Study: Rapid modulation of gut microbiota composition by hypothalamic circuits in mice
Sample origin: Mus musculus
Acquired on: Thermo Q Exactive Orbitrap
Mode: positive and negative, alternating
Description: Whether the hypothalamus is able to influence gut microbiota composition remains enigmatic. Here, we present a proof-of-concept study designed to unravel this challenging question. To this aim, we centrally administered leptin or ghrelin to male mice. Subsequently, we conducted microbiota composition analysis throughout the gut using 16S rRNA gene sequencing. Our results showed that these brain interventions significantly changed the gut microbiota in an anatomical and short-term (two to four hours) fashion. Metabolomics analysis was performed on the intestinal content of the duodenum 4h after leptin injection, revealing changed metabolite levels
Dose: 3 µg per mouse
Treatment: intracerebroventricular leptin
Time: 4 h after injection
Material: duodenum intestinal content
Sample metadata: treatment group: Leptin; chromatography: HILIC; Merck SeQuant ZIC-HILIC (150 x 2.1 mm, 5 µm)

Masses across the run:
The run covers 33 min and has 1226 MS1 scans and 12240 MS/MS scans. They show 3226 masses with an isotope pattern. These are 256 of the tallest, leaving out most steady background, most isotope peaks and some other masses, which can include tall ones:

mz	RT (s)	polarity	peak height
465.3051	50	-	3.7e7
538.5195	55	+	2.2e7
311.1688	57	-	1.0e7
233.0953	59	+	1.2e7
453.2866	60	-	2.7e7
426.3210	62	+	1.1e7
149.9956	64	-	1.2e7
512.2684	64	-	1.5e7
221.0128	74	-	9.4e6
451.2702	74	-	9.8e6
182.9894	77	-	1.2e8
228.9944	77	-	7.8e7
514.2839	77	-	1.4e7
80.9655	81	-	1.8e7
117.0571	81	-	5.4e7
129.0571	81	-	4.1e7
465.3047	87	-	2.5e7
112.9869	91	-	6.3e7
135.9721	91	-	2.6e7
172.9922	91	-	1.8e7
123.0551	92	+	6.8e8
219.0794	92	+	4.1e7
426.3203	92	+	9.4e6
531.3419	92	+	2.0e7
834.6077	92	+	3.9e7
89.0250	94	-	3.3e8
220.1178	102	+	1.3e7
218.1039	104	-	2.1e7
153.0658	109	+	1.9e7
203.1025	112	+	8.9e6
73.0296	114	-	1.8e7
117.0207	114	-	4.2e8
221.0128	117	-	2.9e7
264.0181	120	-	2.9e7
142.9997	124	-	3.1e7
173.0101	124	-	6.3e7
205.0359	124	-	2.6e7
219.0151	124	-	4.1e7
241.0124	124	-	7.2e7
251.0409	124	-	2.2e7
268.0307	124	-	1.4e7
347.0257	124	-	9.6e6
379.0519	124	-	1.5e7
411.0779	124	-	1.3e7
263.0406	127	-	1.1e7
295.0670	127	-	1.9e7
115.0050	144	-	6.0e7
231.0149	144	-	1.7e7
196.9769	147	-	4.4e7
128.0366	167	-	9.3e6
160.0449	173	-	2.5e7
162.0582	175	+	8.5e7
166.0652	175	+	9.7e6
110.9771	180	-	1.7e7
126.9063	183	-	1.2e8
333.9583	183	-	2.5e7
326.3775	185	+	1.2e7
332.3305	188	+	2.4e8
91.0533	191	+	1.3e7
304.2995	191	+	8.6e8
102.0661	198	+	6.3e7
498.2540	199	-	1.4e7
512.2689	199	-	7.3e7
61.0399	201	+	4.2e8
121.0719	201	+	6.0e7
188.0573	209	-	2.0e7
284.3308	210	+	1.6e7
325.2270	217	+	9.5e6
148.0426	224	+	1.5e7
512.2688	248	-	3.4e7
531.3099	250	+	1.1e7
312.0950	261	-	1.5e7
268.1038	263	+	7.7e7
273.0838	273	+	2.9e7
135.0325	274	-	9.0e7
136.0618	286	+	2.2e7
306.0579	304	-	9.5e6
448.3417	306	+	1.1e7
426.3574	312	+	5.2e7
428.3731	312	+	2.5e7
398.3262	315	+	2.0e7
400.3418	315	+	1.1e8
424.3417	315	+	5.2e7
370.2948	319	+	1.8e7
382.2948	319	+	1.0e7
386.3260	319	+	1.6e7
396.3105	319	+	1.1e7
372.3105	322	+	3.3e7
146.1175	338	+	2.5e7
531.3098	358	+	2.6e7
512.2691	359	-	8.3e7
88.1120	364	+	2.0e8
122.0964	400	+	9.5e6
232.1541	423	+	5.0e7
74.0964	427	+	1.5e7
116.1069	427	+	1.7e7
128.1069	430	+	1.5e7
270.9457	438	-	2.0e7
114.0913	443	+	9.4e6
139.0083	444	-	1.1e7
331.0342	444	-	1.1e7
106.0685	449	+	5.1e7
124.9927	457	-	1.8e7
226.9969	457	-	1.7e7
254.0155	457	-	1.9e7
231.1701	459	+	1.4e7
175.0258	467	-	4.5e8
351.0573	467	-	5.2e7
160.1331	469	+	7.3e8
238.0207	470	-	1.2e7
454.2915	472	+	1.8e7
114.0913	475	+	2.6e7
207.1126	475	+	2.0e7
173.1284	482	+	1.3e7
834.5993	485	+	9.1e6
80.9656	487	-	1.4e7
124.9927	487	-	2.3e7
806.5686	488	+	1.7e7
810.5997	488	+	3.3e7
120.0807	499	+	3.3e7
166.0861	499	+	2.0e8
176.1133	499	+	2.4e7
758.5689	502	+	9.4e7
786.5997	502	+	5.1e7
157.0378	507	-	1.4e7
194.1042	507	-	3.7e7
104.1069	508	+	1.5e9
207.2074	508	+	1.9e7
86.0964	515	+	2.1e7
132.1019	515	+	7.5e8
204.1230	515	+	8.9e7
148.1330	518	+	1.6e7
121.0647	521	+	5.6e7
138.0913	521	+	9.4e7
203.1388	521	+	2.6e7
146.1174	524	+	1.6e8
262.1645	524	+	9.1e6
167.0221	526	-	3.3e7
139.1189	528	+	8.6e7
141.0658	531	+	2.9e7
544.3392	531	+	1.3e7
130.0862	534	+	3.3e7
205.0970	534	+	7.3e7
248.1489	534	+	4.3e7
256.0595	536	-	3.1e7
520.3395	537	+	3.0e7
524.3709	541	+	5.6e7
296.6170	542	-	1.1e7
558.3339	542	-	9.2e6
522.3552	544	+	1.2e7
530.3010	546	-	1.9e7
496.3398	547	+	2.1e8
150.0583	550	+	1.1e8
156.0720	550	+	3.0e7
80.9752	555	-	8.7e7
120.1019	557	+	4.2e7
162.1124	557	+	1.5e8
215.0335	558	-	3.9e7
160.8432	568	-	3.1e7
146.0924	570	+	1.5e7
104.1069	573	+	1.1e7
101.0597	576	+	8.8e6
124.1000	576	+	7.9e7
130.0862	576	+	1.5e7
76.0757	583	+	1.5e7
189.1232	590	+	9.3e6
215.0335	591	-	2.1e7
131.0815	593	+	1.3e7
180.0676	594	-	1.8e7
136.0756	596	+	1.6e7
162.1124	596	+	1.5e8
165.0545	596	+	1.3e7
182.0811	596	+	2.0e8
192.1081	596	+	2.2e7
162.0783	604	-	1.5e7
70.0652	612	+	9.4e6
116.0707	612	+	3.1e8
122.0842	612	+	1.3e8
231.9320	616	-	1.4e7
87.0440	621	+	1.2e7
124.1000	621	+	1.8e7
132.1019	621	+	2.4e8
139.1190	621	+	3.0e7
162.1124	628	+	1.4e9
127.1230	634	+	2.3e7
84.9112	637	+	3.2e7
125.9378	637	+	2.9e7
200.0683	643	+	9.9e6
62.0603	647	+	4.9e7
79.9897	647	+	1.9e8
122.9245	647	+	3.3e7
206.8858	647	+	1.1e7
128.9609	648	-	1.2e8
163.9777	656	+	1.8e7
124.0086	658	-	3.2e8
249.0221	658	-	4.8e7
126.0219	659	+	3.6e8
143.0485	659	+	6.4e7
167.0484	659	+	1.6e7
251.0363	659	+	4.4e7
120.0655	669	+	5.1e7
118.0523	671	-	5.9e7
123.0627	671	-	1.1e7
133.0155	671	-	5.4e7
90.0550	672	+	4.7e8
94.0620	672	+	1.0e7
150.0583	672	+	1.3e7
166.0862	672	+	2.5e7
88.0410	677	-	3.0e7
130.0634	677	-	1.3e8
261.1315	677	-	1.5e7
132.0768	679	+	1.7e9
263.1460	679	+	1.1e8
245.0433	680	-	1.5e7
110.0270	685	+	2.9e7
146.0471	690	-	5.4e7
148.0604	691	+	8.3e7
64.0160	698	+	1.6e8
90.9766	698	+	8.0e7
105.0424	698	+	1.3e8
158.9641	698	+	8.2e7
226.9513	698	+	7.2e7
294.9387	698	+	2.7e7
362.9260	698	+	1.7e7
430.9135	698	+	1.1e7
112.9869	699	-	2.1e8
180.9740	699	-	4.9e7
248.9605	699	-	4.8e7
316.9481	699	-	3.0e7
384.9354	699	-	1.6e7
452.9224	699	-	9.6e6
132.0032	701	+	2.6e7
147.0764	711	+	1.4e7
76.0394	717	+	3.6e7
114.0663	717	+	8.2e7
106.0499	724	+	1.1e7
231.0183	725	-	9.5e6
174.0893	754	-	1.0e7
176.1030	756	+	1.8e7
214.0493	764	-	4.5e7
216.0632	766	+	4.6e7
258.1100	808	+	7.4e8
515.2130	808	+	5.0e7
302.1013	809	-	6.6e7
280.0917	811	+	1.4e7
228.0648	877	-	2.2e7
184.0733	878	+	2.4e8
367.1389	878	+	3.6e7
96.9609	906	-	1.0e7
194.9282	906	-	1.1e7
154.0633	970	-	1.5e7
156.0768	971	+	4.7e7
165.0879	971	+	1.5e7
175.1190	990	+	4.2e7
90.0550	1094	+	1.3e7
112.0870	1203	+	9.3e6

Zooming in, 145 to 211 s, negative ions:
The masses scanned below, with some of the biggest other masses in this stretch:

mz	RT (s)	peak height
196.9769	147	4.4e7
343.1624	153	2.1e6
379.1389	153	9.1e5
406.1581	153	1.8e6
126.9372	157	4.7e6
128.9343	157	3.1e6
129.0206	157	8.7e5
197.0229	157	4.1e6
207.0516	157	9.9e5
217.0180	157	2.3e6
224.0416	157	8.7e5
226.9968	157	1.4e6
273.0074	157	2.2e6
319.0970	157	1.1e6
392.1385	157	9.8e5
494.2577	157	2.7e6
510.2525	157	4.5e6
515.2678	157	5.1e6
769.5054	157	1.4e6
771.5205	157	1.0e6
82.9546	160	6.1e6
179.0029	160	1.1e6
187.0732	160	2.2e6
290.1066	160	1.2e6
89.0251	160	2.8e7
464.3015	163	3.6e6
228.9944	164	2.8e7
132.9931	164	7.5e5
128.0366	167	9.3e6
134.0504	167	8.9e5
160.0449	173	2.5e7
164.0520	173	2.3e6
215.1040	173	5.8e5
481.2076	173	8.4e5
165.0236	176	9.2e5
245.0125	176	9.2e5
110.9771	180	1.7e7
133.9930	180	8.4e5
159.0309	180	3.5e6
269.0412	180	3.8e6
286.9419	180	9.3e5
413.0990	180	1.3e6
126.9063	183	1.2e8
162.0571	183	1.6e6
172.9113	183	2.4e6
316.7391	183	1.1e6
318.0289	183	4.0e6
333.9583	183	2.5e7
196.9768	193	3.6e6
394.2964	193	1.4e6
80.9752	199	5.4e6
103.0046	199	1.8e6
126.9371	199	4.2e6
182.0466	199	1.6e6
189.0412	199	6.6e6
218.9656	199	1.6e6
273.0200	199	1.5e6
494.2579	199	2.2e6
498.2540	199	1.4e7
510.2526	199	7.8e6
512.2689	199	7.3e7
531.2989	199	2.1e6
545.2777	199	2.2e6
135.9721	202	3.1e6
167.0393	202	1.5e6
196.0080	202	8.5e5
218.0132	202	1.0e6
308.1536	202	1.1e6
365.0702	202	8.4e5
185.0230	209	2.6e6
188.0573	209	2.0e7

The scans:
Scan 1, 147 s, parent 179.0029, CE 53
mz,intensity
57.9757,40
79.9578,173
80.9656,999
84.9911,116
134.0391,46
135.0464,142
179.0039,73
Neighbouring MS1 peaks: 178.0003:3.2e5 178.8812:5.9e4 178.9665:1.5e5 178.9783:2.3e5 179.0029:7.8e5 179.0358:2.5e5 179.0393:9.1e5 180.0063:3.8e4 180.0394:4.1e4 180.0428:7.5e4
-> Likely inorganic or metal-containing ion. The spectrum may be mixed.

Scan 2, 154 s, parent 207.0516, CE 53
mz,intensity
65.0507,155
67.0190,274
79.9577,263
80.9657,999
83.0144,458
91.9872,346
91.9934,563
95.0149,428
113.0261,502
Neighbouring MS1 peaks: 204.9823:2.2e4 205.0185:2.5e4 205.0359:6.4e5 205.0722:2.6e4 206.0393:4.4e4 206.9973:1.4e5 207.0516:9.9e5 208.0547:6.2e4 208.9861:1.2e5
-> By mass alone: 83.0144 C4H3O2-, 67.0190 C4H3O-. Formula: undetermined. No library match.

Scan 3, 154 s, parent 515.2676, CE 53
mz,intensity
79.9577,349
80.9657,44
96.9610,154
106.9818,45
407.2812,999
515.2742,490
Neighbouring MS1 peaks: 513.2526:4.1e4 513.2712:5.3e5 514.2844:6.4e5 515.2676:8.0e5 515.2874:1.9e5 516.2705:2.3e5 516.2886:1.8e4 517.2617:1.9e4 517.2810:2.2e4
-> Likely formula C26H44O8S ([M-H]-, ion C26H43O8S-). Likely class: Steroids and steroid derivatives.
Peak formulas, by exact mass: 515.2742 precursor; 407.2812 C24H39O5-; 106.9818 C2H3O3S-; 96.9610 HO4S-; 80.9657 HO3S-
Ranked candidates for C26H44O8S [M-H]-: CC(CCC(=O)OCCS(=O)(=O)O)C1CCC2C3C(O)CC4CC(O)CCC4(C)C3CC(O)C12C (0.35); CC(CCC(=O)OCCS(=O)(=O)O)C1CCC2C3C(O)C(O)C4CC(O)CCC4(C)C3CCC12C (in silico) (0.06); not listed (0.59)

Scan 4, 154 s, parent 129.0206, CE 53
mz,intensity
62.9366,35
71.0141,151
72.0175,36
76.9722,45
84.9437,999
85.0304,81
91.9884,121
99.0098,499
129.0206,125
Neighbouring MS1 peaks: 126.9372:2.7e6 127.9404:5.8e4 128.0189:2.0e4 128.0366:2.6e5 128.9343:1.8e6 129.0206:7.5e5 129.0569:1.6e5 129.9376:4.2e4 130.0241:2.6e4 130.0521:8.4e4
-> Losses from the precursor: CH2O to 99.0098. By mass alone: 71.0141 C3H3O2-. Formula: undetermined. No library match. The spectrum may be mixed.

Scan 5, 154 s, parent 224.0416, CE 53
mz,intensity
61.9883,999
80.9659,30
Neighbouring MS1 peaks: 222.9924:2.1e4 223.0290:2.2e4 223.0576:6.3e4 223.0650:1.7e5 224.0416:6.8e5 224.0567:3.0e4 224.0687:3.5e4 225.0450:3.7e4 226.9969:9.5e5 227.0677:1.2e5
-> Losses from the precursor: C6H10O5 to 61.9883. Candidate ion formulas, none certain: C6H10NO8-, score 0.15. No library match.

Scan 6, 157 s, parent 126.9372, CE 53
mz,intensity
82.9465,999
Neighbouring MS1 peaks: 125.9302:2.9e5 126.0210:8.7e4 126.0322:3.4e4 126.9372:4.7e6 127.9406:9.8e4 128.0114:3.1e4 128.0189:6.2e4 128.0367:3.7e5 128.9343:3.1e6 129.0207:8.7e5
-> Likely inorganic or metal-containing ion. This scan alone may not settle the call.

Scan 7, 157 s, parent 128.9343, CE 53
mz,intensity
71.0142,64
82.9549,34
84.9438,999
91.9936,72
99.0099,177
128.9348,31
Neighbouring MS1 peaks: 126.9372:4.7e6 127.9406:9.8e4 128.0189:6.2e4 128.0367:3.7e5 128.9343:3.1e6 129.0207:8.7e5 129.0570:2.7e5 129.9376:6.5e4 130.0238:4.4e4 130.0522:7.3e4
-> Likely inorganic or metal-containing ion. This scan alone may not settle the call.

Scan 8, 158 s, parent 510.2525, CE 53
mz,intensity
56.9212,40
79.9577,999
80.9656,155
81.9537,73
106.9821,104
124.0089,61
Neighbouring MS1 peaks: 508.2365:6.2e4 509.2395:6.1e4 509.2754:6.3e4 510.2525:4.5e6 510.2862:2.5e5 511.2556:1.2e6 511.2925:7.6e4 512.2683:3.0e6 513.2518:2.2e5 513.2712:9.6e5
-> Ion formula probably C26H40NO7S-. Likely class: Steroids and steroid derivatives.
Peak formulas, by exact mass: 80.9656 HO3S-

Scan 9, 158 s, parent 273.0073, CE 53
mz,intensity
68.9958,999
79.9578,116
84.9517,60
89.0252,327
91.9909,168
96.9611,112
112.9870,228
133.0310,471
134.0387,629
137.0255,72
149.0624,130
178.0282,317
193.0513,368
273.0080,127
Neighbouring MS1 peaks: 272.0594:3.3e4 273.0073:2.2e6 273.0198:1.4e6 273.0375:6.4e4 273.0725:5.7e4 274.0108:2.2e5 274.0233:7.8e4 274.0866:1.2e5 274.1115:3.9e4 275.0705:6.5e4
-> Likely formula C10H10O7S ([M-H]-, ion C10H9O7S-).

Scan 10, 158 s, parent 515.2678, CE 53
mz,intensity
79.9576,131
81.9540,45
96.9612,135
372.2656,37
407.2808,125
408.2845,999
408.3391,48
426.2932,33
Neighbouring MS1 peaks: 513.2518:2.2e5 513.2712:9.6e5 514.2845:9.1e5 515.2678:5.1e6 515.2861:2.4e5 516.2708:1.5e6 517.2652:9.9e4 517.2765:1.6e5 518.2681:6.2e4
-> Ion formula probably C26H43O8S-. This scan alone may not settle the call.

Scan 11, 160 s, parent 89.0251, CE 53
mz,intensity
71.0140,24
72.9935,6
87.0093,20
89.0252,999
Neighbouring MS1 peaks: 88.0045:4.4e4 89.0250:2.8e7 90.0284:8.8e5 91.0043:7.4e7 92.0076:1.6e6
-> Likely formula C3H6O3 ([M-H]-, ion C3H5O3-).
Peak formulas, by exact mass: 89.0252 precursor; 72.9935 C2HO3- (loss of CH4); 71.0140 C3H3O2- (loss of H2O)
Ranked candidates for C3H6O3 [M-H]-: Lactic acid, CC(O)C(=O)O (0.24); 1,1-dihydroxypropan-2-one, CC(=O)C(O)O (0.08); Dihydroxyacetone, O=C(CO)CO (0.06); prop-2-ene-1,1,2-triol, C=C(O)C(O)O (0.05); 3,3-dihydroxypropanal, O=CCC(O)O (0.04); not listed (0.53)

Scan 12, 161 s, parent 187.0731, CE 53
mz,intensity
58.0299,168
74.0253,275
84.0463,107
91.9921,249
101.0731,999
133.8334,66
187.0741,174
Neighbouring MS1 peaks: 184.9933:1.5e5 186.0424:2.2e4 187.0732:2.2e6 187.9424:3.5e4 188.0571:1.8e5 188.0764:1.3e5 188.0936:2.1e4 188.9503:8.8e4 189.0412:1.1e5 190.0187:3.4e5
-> Losses from the precursor: C3H2O3 to 101.0731, C5H7NO3 to 58.0299. By mass alone: 74.0253 C2H4NO2-, 58.0299 C2H4NO-. Formula: undetermined. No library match.

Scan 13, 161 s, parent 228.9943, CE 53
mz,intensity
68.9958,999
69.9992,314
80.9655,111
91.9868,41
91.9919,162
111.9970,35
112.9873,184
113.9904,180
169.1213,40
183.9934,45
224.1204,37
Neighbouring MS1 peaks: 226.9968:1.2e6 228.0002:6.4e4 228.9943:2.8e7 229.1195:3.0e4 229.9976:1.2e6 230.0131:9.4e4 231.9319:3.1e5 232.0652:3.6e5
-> Ion formula C4H3F6O4-; adduct and structure open. Likely class: Organooxygen compounds. This scan alone may not settle the call.
Peak formulas, by exact mass: 68.9958 CF3-

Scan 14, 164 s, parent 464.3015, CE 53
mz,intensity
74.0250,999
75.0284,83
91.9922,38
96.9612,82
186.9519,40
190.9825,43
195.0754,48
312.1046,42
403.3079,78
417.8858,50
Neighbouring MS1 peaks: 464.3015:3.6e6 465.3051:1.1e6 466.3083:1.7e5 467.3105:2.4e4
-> Likely formula C26H43NO6 ([M-H]-, ion C26H42NO6-). Likely class: Steroids and steroid derivatives.
Peak formulas, by exact mass: 74.0250 C2H4NO2-
Ranked candidates for C26H43NO6 [M-H]-: glycohyocholic acid, CC(CCC(=O)NCC(=O)O)C1CCC2C3C(O)C(O)C4CC(O)CCC4(C)C3CCC12C (0.08); glycocholic acid, CC(CCC(=O)NCC(=O)O)C1CCC2C3C(O)CC4CC(O)CCC4(C)C3CC(O)C12C (0.05); CC(CCC(=O)NCC(=O)O)C1CCC2C3CC(O)C4CC(O)CCC4(C)C3CC(O)C12C (0.04); CC(CCC(=O)NCC(=O)O)C1CCC2C3(O)CCC4CC(O)CCC4(C)C3CC(O)C12C (0.03); not listed (0.80)

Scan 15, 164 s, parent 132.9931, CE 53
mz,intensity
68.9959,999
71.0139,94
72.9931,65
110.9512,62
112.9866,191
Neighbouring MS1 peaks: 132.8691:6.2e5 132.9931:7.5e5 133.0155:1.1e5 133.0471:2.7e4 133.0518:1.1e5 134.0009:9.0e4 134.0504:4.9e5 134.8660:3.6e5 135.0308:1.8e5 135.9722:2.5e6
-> By mass alone: 71.0139 C3H3O2-. Formula: undetermined. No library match. The spectrum may be mixed.

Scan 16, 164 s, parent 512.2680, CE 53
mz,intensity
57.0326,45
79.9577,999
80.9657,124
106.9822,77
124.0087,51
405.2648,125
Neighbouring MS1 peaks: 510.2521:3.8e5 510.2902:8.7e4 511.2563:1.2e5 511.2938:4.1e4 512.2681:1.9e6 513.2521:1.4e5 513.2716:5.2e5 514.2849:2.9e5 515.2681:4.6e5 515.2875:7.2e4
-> Likely formula C26H43NO7S ([M-H]-, ion C26H42NO7S-). Likely class: Steroids and steroid derivatives.
Peak formulas, by exact mass: 405.2648 C24H37O5-; 80.9657 HO3S-
Ranked candidates for C26H43NO7S [M-H]-: CC(C=CC(=O)NCCS(=O)(=O)O)C1CCC2C3C(O)C(O)C4CC(O)CCC4(C)C3CCC12C (0.09); CC(CCC(=O)NCCS(=O)(=O)O)C1CCC2C3C(O)C=C4CC(O)CCC4(C)C3CC(O)C12C (in silico) (0.04); not listed (0.87)

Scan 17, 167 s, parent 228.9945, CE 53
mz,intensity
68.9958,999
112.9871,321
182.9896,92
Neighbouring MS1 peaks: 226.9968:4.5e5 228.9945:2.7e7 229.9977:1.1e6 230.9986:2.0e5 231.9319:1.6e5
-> Ion formula C4H3F6O4-; adduct and structure open. Likely class: Organooxygen compounds.
Peak formulas, by exact mass: 182.9896 C3HF6O2- (loss of CH2O2); 68.9958 CF3-

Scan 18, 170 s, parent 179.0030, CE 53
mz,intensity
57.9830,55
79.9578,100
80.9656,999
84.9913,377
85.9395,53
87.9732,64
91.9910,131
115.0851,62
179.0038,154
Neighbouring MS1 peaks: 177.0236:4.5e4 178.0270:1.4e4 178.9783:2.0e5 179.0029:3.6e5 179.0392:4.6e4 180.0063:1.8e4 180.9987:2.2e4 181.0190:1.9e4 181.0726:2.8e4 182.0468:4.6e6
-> Likely inorganic or metal-containing ion.

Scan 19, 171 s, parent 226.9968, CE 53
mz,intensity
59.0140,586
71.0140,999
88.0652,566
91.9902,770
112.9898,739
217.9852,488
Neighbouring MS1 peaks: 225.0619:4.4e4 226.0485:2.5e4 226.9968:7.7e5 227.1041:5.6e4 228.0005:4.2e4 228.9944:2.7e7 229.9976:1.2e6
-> Reads as magnesium adduct ion (MgC8H8O4Cl-).

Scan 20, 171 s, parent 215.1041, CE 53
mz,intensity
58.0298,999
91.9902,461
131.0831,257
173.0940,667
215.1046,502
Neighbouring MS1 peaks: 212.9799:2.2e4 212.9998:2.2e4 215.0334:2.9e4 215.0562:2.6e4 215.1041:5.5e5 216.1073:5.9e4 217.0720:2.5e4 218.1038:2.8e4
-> [M-H]- of C9H16N2O4, probably 2,5-Bis(acetylamino)pentanoic acid, CC(=O)NCCCC(NC(C)=O)C(=O)O. Likely class: Carboxylic acids and derivatives.
Peak formulas, by exact mass: 215.1046 precursor; 173.0940 C7H13N2O3- (loss of C2H2O); 131.0831 C5H11N2O2- (loss of C4H4O2); 58.0298 C2H4NO-
Ranked candidates for C9H16N2O4 [M-H]-: 2,5-Bis(acetylamino)pentanoic acid, CC(=O)NCCCC(NC(C)=O)C(=O)O (0.86); not listed (0.14)

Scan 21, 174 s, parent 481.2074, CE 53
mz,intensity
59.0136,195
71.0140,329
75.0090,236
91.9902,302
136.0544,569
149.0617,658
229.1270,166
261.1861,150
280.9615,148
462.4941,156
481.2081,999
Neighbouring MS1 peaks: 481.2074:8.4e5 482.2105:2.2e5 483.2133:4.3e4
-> Likely formula C24H34O10 ([M-H]-, ion C24H33O10-).
Peak formulas, by exact mass: 481.2081 precursor; 261.1861 C17H25O2-; 149.0617 C9H9O2-; 75.0090 C2H3O3-; 71.0140 C3H3O2-; 59.0136 C2H3O2-

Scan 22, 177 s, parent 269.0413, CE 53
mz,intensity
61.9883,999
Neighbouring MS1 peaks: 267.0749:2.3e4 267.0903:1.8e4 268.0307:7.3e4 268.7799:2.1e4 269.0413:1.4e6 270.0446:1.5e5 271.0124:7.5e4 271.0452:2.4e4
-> Ion formula probably C10H9N2O7-.

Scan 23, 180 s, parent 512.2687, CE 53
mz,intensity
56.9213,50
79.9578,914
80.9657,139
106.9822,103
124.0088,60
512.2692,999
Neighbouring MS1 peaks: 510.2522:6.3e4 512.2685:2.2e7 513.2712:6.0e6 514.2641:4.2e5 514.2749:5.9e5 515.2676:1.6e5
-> Likely formula C26H43NO7S ([M-H]-, ion C26H42NO7S-). Likely class: Steroids and steroid derivatives.
Peak formulas, by exact mass: 512.2692 precursor; 80.9657 HO3S-
Ranked candidates for C26H43NO7S [M-H]-: CC(C=CC(=O)NCCS(=O)(=O)O)C1CCC2C3C(O)C(O)C4CC(O)CCC4(C)C3CCC12C (0.09); CC(CCC(=O)NCCS(=O)(=O)O)C1CCC2C3C(O)C=C4CC(O)CCC4(C)C3CC(O)C12C (in silico) (0.04); not listed (0.87)

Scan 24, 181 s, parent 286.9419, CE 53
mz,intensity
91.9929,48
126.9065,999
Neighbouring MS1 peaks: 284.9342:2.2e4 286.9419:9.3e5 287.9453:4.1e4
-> Likely inorganic or metal-containing ion.

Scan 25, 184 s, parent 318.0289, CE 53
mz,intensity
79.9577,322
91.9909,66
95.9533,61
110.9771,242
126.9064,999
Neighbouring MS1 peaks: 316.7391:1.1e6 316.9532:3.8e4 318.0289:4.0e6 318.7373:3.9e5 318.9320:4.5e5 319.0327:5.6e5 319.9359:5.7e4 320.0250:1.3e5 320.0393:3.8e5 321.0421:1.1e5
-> Likely inorganic or metal-containing ion.

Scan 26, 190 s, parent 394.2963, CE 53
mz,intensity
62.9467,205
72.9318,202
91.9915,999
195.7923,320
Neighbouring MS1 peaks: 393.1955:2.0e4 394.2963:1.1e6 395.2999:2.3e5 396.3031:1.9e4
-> Ion formula probably C23H40NO4-.

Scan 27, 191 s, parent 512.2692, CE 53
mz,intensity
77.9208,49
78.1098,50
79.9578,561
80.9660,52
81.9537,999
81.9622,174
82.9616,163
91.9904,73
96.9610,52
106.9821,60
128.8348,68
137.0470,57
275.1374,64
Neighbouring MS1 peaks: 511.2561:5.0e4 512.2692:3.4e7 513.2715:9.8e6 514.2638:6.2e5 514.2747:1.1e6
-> Likely formula C26H43NO7S ([M-H]-, ion C26H42NO7S-). Some main peaks are unassigned, so the spectrum may be mixed.

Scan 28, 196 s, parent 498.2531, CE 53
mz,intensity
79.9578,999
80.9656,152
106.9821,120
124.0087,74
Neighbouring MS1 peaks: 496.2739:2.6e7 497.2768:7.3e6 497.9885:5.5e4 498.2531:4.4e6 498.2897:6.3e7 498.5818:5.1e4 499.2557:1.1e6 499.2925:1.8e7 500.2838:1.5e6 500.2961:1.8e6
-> Likely formula C25H41NO7S ([M-H]-, ion C25H40NO7S-). The spectrum may be mixed.
Peak formulas, by exact mass: 80.9656 HO3S-
Ranked candidates for C25H41NO7S [M-H]-: CC(CC(=O)NCCS(=O)(=O)O)C1CCC2C3C(=O)CC4CC(O)CCC4(C)C3CC(O)C12C (in silico) (0.12); not listed (0.88)

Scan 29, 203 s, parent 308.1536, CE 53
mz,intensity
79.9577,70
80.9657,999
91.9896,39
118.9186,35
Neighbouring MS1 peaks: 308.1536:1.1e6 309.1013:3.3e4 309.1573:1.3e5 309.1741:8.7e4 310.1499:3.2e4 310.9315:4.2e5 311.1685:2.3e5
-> Likely formula C13H27NO5S ([M-H]-, ion C13H26NO5S-).
Peak formulas, by exact mass: 80.9657 HO3S-

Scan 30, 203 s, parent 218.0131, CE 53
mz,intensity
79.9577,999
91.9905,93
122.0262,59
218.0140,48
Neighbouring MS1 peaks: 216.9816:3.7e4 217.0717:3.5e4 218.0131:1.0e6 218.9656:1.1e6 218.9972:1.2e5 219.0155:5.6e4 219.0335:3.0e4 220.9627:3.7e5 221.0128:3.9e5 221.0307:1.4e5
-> Likely inorganic or metal-containing ion.

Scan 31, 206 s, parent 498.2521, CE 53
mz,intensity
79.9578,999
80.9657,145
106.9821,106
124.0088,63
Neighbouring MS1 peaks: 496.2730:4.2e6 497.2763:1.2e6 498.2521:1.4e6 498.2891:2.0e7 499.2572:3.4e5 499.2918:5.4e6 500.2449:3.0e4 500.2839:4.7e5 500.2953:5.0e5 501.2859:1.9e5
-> Likely formula C25H41NO7S ([M-H]-, ion C25H40NO7S-). The spectrum may be mixed.
Peak formulas, by exact mass: 80.9657 HO3S-
Ranked candidates for C25H41NO7S [M-H]-: CC(CC(=O)NCCS(=O)(=O)O)C1CCC2C3C(=O)CC4CC(O)CCC4(C)C3CC(O)C12C (in silico) (0.12); not listed (0.88)

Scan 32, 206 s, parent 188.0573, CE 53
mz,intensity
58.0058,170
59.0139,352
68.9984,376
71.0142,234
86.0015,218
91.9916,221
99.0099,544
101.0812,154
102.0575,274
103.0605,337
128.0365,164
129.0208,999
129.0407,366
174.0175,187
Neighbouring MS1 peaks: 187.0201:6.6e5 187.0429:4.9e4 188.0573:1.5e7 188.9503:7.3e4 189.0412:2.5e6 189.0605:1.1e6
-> Losses from the precursor: C2H4O2 to 128.0365, C3H2O3 to 102.0575, C5H7NO3 to 59.0139. By mass alone: 71.0142 C3H3O2-, 59.0139 C2H3O2-. Formula: undetermined. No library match.

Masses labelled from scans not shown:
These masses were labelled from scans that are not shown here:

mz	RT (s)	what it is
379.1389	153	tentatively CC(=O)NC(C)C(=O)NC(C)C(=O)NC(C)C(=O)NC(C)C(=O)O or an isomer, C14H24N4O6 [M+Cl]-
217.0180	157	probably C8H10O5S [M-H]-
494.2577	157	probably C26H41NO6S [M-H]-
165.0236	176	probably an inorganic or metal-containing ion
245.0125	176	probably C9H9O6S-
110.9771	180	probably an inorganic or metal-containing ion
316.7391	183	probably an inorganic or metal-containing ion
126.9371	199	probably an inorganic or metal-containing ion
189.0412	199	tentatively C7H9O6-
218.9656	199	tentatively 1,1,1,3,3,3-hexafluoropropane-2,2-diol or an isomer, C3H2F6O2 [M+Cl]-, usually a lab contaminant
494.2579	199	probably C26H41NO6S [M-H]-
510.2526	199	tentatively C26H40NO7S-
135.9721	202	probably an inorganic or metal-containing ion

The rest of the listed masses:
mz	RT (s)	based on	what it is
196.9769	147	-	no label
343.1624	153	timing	probably [M-H]- of the molecule that gives 379.1389 (C14H24N4O6)
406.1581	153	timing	probably [M+NO3]- of the molecule that gives 379.1389 (C14H24N4O6)
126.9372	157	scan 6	probably an inorganic or metal-containing ion
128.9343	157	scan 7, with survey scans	probably an isotope peak of 126.9372
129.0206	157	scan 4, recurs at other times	no label (perhaps background, or a peak's tail)
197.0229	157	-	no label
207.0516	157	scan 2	no label
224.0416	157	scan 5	no label
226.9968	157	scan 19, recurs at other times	probably a magnesium adduct ion (perhaps background, or a peak's tail)
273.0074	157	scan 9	probably C10H10O7S [M-H]-
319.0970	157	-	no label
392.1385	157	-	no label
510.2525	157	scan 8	tentatively C26H40NO7S-
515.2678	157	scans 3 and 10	probably C26H44O8S [M-H]-
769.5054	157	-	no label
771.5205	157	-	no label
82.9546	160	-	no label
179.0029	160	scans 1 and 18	probably an inorganic or metal-containing ion
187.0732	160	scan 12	no label
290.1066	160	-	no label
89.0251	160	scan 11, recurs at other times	probably C3H6O3 [M-H]- (perhaps background, or a peak's tail)
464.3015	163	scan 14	probably C26H43NO6 [M-H]-
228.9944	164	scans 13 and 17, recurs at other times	probably C4H3F6O4- (perhaps background, or a peak's tail)
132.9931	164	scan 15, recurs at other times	no label (perhaps background, or a peak's tail)
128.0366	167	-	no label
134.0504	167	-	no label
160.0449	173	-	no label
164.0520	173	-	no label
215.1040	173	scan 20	likely 2,5-Bis(acetylamino)pentanoic acid, C9H16N2O4 [M-H]-
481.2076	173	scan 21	probably C24H34O10 [M-H]-
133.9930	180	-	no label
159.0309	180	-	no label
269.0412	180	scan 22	tentatively C10H9N2O7-
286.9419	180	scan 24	probably an inorganic or metal-containing ion
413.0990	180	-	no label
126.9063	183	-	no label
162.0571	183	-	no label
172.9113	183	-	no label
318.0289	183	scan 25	probably an inorganic or metal-containing ion
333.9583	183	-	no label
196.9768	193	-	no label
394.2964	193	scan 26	tentatively C23H40NO4-
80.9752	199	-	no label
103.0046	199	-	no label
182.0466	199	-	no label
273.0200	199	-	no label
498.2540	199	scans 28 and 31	probably C25H41NO7S [M-H]- (the spectrum may be mixed)
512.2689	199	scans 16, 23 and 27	probably C26H43NO7S [M-H]-
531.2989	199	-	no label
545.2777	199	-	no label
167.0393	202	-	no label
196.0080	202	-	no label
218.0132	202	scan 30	probably an inorganic or metal-containing ion
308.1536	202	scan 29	probably C13H27NO5S [M-H]-
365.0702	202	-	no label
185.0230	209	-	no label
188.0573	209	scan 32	no label

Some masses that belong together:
- At 153 s, 3 masses probably come from one molecule, tentatively CC(=O)NC(C)C(=O)NC(C)C(=O)NC(C)C(=O)NC(C)C(=O)O or an isomer (C14H24N4O6): 379.1389 [M+Cl]-, 343.1624 [M-H]- and 406.1581 [M+NO3]-.